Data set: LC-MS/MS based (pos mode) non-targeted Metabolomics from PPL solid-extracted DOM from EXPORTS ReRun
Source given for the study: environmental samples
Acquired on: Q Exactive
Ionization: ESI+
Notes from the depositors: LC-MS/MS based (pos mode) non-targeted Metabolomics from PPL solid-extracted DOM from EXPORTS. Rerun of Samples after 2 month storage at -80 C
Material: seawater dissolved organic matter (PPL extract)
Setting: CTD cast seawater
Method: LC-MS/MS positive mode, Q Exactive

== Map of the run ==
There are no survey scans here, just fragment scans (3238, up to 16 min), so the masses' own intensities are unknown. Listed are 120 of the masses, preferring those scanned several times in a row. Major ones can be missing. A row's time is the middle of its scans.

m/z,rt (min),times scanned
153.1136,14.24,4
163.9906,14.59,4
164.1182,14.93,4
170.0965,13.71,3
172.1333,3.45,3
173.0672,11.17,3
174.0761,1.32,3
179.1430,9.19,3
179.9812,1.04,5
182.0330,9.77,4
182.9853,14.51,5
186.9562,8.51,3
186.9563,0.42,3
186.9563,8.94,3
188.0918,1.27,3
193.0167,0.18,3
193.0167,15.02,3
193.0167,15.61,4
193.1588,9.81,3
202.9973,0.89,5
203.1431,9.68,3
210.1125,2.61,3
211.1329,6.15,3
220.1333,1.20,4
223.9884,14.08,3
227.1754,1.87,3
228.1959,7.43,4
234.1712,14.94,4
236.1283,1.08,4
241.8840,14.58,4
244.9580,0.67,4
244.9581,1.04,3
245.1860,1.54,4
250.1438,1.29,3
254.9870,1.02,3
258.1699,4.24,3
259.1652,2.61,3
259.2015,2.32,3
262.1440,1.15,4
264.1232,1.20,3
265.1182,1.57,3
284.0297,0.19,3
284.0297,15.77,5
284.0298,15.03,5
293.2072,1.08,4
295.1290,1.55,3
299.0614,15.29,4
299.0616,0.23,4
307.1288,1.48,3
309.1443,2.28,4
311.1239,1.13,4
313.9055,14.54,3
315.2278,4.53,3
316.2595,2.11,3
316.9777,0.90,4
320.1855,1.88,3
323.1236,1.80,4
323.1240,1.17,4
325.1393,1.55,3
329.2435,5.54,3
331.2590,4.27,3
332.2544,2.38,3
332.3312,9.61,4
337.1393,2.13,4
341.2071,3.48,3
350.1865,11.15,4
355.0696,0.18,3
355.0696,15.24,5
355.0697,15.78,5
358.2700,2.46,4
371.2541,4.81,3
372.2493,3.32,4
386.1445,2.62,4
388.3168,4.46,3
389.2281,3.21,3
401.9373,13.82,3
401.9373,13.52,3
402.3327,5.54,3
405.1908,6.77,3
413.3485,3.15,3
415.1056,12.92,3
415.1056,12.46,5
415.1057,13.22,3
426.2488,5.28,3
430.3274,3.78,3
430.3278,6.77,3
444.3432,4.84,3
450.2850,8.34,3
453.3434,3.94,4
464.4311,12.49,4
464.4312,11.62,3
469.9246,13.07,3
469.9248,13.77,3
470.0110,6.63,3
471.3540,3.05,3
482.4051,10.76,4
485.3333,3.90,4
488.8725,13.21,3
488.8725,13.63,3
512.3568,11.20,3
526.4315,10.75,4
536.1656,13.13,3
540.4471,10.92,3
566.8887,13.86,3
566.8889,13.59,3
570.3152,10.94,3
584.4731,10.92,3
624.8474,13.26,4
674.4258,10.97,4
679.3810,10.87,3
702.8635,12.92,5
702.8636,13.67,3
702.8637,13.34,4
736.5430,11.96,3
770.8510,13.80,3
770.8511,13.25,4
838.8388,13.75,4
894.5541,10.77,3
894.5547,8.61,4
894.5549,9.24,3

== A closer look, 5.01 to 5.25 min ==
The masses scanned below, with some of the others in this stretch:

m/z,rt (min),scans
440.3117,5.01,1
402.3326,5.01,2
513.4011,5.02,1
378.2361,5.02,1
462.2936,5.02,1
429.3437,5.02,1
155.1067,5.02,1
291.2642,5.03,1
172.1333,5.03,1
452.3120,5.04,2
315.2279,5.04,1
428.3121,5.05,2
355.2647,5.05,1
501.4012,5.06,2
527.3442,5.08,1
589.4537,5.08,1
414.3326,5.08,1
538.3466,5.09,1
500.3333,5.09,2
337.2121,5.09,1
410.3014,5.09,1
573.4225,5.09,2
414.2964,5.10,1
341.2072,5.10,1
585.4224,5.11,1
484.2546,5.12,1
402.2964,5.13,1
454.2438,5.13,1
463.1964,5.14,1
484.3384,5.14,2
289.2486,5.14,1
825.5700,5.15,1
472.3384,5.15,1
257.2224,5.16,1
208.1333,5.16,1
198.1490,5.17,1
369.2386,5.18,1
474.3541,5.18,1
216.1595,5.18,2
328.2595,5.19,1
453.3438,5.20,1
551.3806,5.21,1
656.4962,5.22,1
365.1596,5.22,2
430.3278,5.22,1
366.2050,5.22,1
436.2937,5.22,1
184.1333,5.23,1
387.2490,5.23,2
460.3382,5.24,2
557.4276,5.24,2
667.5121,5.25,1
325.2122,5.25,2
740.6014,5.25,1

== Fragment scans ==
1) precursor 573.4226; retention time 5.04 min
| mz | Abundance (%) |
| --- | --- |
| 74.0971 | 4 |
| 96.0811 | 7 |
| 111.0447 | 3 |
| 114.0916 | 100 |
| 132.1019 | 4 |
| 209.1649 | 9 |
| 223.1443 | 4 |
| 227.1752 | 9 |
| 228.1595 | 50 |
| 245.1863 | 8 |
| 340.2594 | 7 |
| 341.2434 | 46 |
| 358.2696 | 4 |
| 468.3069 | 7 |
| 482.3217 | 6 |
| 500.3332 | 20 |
C29H57N4O7+; most likely C29H53N3O7 as [M+NH4]+. No structure assigned. A better scan would help confirm this. Confidence 0.77.
Assigned peaks:
- m/z 500.3332 C25H46N3O7+ (C4H11N lost)
- m/z 245.1863 C12H25N2O3+
- m/z 228.1595 C12H22NO3+
- m/z 227.1752 C12H23N2O2+
- m/z 209.1649 C12H21N2O+
- m/z 132.1019 C6H14NO2+
- m/z 114.0916 C6H12NO+
- m/z 96.0811 C6H10N+
Candidates for C29H53N3O7 [M+NH4]+, with the chance of each:
- COC(=O)CCCCCNC(=O)CCCCCNC(=O)CCCCCNC(=O)CCCCC(=O)OC(C)(C)C (in silico) (11%)
- not listed (89%)

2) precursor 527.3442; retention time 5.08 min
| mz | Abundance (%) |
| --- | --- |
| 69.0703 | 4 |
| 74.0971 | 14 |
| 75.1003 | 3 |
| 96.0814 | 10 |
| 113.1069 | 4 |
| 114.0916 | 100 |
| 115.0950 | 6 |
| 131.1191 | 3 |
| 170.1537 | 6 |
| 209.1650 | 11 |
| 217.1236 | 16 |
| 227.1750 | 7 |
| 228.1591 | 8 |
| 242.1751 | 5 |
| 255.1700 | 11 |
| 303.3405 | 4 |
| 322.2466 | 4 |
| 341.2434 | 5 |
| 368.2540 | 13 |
Tentative composition C26H47N4O7+. Another ion of the same compound would help confirm this. Confidence 0.72.
Assigned peaks:
- m/z 242.1751 C13H24NO3+
- m/z 217.1236 C14H17O2+
- m/z 209.1650 C12H21N2O+
- m/z 170.1537 C10H20NO+
- m/z 114.0916 C6H12NO+
- m/z 96.0814 C6H10N+
- m/z 74.0971 C4H12N+

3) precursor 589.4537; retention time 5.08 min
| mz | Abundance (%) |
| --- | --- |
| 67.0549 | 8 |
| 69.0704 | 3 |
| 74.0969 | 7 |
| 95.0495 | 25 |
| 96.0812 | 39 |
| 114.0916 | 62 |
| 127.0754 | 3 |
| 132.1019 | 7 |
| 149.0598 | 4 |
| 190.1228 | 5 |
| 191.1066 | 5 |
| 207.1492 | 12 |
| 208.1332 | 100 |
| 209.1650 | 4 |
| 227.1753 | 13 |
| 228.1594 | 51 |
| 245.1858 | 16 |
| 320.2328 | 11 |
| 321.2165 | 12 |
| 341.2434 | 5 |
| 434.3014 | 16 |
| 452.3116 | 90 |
Low-mass fragments fit 132.1019 C6H14NO2+, 114.0916 C6H12NO+, 96.0812 C6H10N+, 95.0495 C6H7O+, 74.0969 C4H12N+, 67.0549 C5H7+.

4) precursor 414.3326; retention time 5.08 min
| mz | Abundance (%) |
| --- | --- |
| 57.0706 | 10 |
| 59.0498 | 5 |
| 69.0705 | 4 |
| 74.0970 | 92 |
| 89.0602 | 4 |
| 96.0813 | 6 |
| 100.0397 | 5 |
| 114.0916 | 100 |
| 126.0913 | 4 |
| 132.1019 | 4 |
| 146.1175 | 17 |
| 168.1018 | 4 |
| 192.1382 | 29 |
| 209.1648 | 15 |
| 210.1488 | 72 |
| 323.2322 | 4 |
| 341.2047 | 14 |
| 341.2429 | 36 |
Low-mass fragments fit 114.0916 C6H12NO+, 100.0397 C4H6NO2+, 96.0813 C6H10N+, 74.0970 C4H12N+.

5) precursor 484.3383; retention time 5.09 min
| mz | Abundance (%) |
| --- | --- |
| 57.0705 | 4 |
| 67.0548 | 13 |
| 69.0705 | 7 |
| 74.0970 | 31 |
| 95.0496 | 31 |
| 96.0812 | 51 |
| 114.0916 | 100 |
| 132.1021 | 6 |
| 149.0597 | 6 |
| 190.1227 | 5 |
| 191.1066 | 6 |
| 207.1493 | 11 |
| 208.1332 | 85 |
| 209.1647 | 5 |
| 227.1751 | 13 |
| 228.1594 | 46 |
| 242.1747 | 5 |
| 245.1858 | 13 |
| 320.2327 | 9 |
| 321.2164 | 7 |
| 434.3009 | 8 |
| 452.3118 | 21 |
C25H46N3O6+; most likely C25H45N3O6 as [M+H]+. No structure assigned. Confidence 0.85.
Assigned peaks:
- m/z 245.1858 C12H25N2O3+
- m/z 228.1594 C12H22NO3+
- m/z 227.1751 C12H23N2O2+
- m/z 209.1647 C12H21N2O+
- m/z 208.1332 C12H18NO2+
- m/z 207.1493 C12H19N2O+
- m/z 191.1066 C12H15O2+
- m/z 190.1227 C12H16NO+
- m/z 149.0597 C9H9O2+
- m/z 132.1021 C6H14NO2+
- m/z 114.0916 C6H12NO+
- m/z 96.0812 C6H10N+
- m/z 95.0496 C6H7O+
- m/z 74.0970 C4H12N+
- m/z 69.0705 C5H9+
- m/z 67.0548 C5H7+
- m/z 57.0705 C4H9+

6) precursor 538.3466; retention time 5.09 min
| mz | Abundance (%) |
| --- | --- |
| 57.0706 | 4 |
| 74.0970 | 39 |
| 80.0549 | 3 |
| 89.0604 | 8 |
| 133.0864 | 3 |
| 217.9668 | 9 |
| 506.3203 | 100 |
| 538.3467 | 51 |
Low-mass fragments fit 89.0604 C4H9O2+, 74.0970 C4H12N+.

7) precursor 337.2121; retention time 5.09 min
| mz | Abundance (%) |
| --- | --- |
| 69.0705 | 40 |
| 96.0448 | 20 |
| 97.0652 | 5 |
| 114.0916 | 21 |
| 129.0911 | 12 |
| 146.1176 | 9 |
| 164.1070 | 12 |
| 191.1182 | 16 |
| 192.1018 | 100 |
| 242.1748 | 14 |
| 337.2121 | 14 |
C18H29N2O4+; most likely C18H28N2O4 as [M+H]+. No structure assigned. Confidence 0.93.
Assigned peaks:
- m/z 337.2121 C18H29N2O4+ (precursor)
- m/z 242.1748 C13H24NO3+ (C5H5NO lost)
- m/z 192.1018 C11H14NO2+
- m/z 191.1182 C11H15N2O+
- m/z 164.1070 C10H14NO+
- m/z 146.1176 C7H16NO2+
- m/z 129.0911 C7H13O2+
- m/z 114.0916 C6H12NO+
- m/z 97.0652 C6H9O+
- m/z 96.0448 C5H6NO+
- m/z 69.0705 C5H9+

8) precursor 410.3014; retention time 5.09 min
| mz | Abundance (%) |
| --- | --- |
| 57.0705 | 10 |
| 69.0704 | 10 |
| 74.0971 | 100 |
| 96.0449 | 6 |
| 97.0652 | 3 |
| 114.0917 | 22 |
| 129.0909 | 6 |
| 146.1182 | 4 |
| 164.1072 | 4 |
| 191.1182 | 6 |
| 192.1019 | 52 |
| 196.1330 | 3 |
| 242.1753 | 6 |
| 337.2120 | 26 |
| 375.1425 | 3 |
Tentative composition C22H40N3O4+. Confidence 0.59.
Assigned peaks:
- m/z 242.1753 C13H24NO3+
- m/z 192.1019 C11H14NO2+
- m/z 191.1182 C11H15N2O+
- m/z 164.1072 C10H14NO+
- m/z 129.0909 C7H13O2+
- m/z 114.0917 C6H12NO+
- m/z 96.0449 C5H6NO+
- m/z 74.0971 C4H12N+
- m/z 69.0704 C5H9+
- m/z 57.0705 C4H9+

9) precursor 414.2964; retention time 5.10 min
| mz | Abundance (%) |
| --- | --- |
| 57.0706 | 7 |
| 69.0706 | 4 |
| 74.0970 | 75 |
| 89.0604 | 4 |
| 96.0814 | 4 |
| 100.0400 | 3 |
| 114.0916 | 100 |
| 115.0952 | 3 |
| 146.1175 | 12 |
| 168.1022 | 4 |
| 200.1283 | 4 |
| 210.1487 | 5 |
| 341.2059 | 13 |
C21H40N3O5+; most likely C21H39N3O5 as [M+H]+. No structure assigned. Confidence 0.77.
Assigned peaks:
- m/z 210.1487 C12H20NO2+
- m/z 146.1175 C7H16NO2+
- m/z 114.0916 C6H12NO+
- m/z 74.0970 C4H12N+
- m/z 69.0706 C5H9+
- m/z 57.0706 C4H9+

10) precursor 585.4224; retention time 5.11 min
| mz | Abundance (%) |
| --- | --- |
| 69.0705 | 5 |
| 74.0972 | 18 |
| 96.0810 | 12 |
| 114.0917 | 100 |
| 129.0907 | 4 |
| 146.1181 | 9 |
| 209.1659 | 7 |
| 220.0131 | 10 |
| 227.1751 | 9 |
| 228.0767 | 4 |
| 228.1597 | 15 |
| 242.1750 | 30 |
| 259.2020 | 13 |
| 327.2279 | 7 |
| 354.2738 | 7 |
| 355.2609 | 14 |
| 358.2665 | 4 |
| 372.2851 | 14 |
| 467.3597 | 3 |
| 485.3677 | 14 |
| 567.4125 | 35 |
Tentatively COC(=O)CCCCCNC(=O)CCCCCNC(=O)CCCCCNC(=O)CCCCCNC(=O)OC(C)(C)C or a related isomer (C30H56N4O7, [M+H]+). Confidence 0.51.
Assigned peaks:
- m/z 567.4125 C30H55N4O6+ (H2O lost)
- m/z 355.2609 C19H35N2O4+
- m/z 327.2279 C17H31N2O4+
- m/z 259.2020 C13H27N2O3+
- m/z 242.1750 C13H24NO3+
- m/z 228.1597 C12H22NO3+
- m/z 227.1751 C12H23N2O2+
- m/z 209.1659 C12H21N2O+
- m/z 146.1181 C7H16NO2+
- m/z 129.0907 C7H13O2+
- m/z 114.0917 C6H12NO+
- m/z 96.0810 C6H10N+
- m/z 74.0972 C4H12N+
- m/z 69.0705 C5H9+
Candidates for C30H56N4O7 [M+H]+, with the chance of each:
- COC(=O)CCCCCNC(=O)CCCCCNC(=O)CCCCCNC(=O)CCCCCNC(=O)OC(C)(C)C (27%)
- not listed (73%)

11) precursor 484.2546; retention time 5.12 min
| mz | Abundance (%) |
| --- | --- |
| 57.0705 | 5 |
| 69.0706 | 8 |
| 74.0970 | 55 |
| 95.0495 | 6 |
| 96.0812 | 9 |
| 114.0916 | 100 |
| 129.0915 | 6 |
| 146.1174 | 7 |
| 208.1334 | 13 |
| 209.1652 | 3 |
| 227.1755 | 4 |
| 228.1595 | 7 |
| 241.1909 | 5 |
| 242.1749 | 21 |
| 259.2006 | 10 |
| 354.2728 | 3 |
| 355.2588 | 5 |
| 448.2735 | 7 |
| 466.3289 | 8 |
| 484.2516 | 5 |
Low-mass fragments fit 129.0915 C7H13O2+, 114.0916 C6H12NO+, 96.0812 C6H10N+, 95.0495 C6H7O+, 74.0970 C4H12N+, 69.0706 C5H9+, 57.0705 C4H9+.

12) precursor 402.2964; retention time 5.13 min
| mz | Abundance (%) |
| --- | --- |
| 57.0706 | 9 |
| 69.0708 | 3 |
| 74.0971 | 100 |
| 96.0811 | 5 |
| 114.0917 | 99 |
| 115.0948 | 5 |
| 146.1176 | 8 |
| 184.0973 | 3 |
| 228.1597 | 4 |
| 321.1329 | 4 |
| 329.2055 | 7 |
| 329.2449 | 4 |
Ranked ion formulas (unconfirmed): C20H40N3O5+, score 0.20. Low-mass fragments fit 146.1176 C7H16NO2+, 114.0917 C6H12NO+, 74.0971 C4H12N+.

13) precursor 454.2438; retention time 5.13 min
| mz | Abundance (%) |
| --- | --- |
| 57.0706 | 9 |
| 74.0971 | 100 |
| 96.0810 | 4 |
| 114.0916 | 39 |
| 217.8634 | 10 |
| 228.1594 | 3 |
Ranked ion formulas (unconfirmed): C23H36NO8+, score 0.62. Low-mass fragments fit 114.0916 C6H12NO+, 74.0971 C4H12N+.

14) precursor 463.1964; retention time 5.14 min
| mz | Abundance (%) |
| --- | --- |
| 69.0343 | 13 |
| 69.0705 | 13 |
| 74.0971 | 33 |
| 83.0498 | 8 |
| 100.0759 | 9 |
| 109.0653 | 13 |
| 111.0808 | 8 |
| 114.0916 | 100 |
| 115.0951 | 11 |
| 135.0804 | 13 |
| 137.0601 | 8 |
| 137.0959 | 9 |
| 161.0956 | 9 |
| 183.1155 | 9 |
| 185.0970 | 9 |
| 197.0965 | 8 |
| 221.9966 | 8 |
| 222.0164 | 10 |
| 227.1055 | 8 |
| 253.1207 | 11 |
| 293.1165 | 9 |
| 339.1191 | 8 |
Tentative composition C24H31O9+. A better scan would help confirm this. Some main peaks are unassigned, so the spectrum may be mixed.

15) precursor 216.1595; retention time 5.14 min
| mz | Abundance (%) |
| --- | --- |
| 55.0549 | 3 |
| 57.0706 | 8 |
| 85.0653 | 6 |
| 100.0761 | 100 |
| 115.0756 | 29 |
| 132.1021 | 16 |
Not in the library, but it fragments like Val-C5:0 (CCCCC(=O)NC(C(=O)O)C(C)C) offset by +14.0157 = +CH2. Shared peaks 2, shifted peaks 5. Likely C11H21NO3, observed as [M+H]+. Probably one more CH2 (methylated form or homolog); the site is not known.
Assigned peaks:
- m/z 132.1021 C6H14NO2+ (C5H8O lost)
- m/z 115.0756 C6H11O2+
- m/z 100.0761 C5H10NO+
- m/z 85.0653 C5H9O+
- m/z 57.0706 C4H9+

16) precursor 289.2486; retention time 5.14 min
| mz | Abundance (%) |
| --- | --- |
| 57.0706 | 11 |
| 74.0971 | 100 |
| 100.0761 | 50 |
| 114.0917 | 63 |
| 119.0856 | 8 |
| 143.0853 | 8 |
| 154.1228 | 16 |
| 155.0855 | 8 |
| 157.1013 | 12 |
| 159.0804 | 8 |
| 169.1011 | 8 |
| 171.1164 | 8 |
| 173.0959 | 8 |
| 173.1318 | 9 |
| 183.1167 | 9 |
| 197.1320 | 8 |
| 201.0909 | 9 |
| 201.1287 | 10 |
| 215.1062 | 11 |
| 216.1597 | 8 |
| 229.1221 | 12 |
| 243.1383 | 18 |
Tentative composition C15H33N2O3+. Confidence 0.66.
Assigned peaks:
- m/z 216.1597 C11H22NO3+ (C4H11N lost)
- m/z 157.1013 C12H13+
- m/z 154.1228 C9H16NO+
- m/z 143.0853 C11H11+
- m/z 119.0856 C9H11+
- m/z 114.0917 C6H12NO+
- m/z 100.0761 C5H10NO+
- m/z 74.0971 C4H12N+
- m/z 57.0706 C4H9+

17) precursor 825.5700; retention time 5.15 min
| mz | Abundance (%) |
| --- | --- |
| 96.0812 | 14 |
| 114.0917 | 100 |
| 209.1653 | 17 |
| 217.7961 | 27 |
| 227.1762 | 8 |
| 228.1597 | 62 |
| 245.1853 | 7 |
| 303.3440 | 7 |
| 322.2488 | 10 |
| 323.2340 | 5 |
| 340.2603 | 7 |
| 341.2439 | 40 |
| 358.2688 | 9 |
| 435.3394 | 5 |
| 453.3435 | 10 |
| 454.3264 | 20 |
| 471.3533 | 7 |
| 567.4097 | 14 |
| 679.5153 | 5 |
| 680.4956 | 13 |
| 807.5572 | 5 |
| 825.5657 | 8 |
Low-mass fragments fit 114.0917 C6H12NO+, 96.0812 C6H10N+.

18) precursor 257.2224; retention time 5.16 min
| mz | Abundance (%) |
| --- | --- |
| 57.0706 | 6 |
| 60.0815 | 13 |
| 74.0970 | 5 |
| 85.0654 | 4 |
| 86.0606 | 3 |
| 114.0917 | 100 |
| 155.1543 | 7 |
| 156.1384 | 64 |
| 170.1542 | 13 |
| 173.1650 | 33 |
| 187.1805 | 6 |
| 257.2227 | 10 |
Ion formula C14H29N2O2+; adduct and structure open. Confidence 0.99.
Assigned peaks:
- m/z 257.2227 C14H29N2O2+ (precursor)
- m/z 187.1805 C10H23N2O+ (C4H6O lost)
- m/z 173.1650 C9H21N2O+ (C5H8O lost)
- m/z 170.1542 C10H20NO+ (C4H9NO lost)
- m/z 156.1384 C9H18NO+
- m/z 155.1543 C9H19N2+
- m/z 114.0917 C6H12NO+
- m/z 85.0654 C5H9O+
- m/z 74.0970 C4H12N+
- m/z 60.0815 C3H10N+
- m/z 57.0706 C4H9+

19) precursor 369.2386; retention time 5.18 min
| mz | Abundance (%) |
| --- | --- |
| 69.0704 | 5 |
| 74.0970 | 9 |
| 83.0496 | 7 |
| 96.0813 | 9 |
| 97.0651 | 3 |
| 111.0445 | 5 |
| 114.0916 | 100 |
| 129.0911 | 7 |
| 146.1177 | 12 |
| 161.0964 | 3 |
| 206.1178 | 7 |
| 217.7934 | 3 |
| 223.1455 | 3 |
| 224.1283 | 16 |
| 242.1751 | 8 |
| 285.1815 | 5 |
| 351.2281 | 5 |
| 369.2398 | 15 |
Ion formula C19H33N2O5+; adduct and structure open. Confidence 1.00. Likely class: Fatty Acyls.
Assigned peaks:
- m/z 369.2398 C19H33N2O5+ (precursor)
- m/z 351.2281 C19H31N2O4+ (H2O lost)
- m/z 285.1815 C14H25N2O4+ (C5H8O lost)
- m/z 242.1751 C13H24NO3+
- m/z 224.1283 C12H18NO3+
- m/z 206.1178 C12H16NO2+
- m/z 146.1177 C7H16NO2+
- m/z 129.0911 C7H13O2+
- m/z 114.0916 C6H12NO+
- m/z 111.0445 C6H7O2+
- m/z 96.0813 C6H10N+
- m/z 83.0496 C5H7O+
- m/z 74.0970 C4H12N+
- m/z 69.0704 C5H9+

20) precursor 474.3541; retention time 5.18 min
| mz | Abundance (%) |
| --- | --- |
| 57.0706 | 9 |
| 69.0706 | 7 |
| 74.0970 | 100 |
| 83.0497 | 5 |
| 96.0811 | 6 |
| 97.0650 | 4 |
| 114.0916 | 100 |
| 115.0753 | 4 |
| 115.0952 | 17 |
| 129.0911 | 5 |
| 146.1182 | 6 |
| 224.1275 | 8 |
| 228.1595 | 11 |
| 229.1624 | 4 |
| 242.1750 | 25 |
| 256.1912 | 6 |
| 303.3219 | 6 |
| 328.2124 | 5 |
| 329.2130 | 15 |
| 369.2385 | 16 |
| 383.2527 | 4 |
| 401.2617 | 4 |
Tentative composition C24H48N3O6+. Confidence 0.70.
Assigned peaks:
- m/z 328.2124 C17H30NO5+
- m/z 256.1912 C14H26NO3+
- m/z 242.1750 C13H24NO3+
- m/z 228.1595 C12H22NO3+
- m/z 146.1182 C7H16NO2+
- m/z 129.0911 C7H13O2+
- m/z 114.0916 C6H12NO+
- m/z 97.0650 C6H9O+
- m/z 96.0811 C6H10N+
- m/z 83.0497 C5H7O+
- m/z 74.0970 C4H12N+
- m/z 69.0706 C5H9+
- m/z 57.0706 C4H9+

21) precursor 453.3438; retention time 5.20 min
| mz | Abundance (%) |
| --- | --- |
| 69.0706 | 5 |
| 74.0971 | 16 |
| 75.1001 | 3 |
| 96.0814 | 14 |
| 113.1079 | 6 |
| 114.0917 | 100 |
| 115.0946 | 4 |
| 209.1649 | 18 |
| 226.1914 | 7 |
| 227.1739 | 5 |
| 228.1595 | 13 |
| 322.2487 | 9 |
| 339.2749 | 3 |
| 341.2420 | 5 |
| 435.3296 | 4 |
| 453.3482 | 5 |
Tentatively O=C1CCCCCNC(=O)CCCCCNC(=O)CCCCCNC(=O)CCCCCN1 or a related isomer (C24H44N4O4, [M+H]+). Confidence 0.50.
Assigned peaks:
- m/z 453.3482 C24H45N4O4+ (precursor)
- m/z 228.1595 C12H22NO3+
- m/z 226.1914 C12H24N3O+
- m/z 209.1649 C12H21N2O+
- m/z 114.0917 C6H12NO+
- m/z 113.1079 C6H13N2+
- m/z 96.0814 C6H10N+
- m/z 74.0971 C4H12N+
- m/z 69.0706 C5H9+
Candidates for C24H44N4O4 [M+H]+, with the chance of each:
- O=C1CCCCCNC(=O)CCCCCNC(=O)CCCCCNC(=O)CCCCCN1 (11%)
- not listed (89%)

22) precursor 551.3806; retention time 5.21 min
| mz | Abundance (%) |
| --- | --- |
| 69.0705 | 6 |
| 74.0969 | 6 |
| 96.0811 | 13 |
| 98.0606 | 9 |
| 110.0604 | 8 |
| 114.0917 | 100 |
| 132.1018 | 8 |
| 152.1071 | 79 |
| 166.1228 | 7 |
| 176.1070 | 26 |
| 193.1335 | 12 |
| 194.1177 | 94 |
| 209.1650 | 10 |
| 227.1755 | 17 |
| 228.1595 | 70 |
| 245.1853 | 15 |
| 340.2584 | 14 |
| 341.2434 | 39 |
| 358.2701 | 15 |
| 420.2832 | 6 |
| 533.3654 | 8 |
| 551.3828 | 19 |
Low-mass fragments fit 166.1228 C10H16NO+, 152.1071 C9H14NO+, 132.1018 C6H14NO2+, 114.0917 C6H12NO+, 110.0604 C6H8NO+, 98.0606 C5H8NO+, 96.0811 C6H10N+, 74.0969 C4H12N+, 69.0705 C5H9+.

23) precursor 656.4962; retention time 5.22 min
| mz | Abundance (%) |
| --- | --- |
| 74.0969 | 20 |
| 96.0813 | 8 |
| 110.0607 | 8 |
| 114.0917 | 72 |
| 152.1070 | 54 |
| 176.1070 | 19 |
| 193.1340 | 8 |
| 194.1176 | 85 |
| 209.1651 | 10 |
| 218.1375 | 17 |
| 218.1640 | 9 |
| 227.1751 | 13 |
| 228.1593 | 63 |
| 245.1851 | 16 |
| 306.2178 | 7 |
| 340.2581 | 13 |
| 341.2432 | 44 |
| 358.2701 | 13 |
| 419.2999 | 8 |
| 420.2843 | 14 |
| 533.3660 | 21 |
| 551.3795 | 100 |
Low-mass fragments fit 152.1070 C9H14NO+, 114.0917 C6H12NO+, 110.0607 C6H8NO+, 96.0813 C6H10N+, 74.0969 C4H12N+.

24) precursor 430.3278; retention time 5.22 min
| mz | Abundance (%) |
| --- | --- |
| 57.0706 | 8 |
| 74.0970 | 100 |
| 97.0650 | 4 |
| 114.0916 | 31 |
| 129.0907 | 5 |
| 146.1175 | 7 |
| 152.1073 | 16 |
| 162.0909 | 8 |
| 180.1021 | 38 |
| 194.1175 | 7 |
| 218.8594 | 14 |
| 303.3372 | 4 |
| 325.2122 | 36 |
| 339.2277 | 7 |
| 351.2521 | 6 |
Tentative composition C22H44N3O5+. Another ion of the same compound would help confirm this. Confidence 0.73.
Assigned peaks:
- m/z 194.1175 C11H16NO2+
- m/z 180.1021 C10H14NO2+
- m/z 162.0909 C10H12NO+
- m/z 152.1073 C9H14NO+
- m/z 146.1175 C7H16NO2+
- m/z 129.0907 C7H13O2+
- m/z 114.0916 C6H12NO+
- m/z 74.0970 C4H12N+
- m/z 57.0706 C4H9+

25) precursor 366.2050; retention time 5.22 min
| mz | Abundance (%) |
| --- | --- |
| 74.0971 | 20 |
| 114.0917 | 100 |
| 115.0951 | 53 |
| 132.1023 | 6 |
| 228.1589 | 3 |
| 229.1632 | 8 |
Low-mass fragments fit 132.1023 C6H14NO2+, 114.0917 C6H12NO+, 74.0971 C4H12N+.

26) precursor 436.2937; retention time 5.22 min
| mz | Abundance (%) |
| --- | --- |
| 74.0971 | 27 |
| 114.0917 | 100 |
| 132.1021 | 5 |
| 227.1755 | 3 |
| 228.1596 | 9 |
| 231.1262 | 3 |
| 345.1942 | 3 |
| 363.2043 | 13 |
Low-mass fragments fit 114.0917 C6H12NO+, 74.0971 C4H12N+.

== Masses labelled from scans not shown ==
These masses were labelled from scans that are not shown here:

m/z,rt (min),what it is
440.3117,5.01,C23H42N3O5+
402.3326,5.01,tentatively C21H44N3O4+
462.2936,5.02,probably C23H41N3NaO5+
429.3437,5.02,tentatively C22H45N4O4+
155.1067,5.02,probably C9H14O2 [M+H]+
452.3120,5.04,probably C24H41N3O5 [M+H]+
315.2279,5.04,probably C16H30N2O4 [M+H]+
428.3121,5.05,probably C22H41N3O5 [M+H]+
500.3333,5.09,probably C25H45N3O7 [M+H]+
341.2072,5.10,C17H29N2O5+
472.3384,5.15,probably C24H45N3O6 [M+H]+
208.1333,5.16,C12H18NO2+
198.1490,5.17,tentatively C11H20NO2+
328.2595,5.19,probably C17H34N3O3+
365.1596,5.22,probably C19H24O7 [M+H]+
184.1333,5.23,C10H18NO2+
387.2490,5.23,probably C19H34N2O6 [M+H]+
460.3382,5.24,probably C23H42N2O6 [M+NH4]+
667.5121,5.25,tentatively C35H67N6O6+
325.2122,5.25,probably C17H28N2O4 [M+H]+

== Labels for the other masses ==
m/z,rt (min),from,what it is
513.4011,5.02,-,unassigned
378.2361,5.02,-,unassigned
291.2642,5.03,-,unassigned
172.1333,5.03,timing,probably [M+NH4]+ of the molecule that gives 155.1067 (C9H14O2)
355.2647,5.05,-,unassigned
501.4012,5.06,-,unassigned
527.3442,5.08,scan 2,tentatively C26H47N4O7+
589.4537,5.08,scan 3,unassigned
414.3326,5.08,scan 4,unassigned
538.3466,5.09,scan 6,unassigned
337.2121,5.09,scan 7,probably C18H28N2O4 [M+H]+
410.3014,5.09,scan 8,tentatively C22H40N3O4+
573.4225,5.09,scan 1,probably C29H53N3O7 [M+NH4]+
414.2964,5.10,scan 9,probably C21H39N3O5 [M+H]+
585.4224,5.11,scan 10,"tentatively COC(=O)CCCCCNC(=O)CCCCCNC(=O)CCCCCNC(=O)CCCCCNC(=O)OC(C)(C)C or an isomer, C30H56N4O7 [M+H]+, usually a lab contaminant"
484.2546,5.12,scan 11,unassigned
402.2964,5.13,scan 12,unassigned
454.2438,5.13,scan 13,unassigned
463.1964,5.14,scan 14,tentatively C24H31O9+ (the spectrum may be mixed)
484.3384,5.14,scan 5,probably C25H45N3O6 [M+H]+
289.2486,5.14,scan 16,tentatively C15H33N2O3+
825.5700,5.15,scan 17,unassigned
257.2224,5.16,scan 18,C14H29N2O2+
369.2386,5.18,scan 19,C19H33N2O5+
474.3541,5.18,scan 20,tentatively C24H48N3O6+
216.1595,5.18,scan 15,probably C11H21NO3 [M+H]+
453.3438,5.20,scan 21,"tentatively O=C1CCCCCNC(=O)CCCCCNC(=O)CCCCCNC(=O)CCCCCN1 or an isomer, C24H44N4O4 [M+H]+, usually a lab contaminant"
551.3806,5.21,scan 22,unassigned
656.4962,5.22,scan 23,unassigned
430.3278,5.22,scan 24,tentatively C22H44N3O5+
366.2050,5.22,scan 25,unassigned
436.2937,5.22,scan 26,unassigned
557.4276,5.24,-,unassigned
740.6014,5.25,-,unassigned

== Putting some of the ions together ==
- At 5.02 min, 2 masses probably come from one molecule, C9H14O2: 155.1067 [M+H]+ and 172.1333 [M+NH4]+.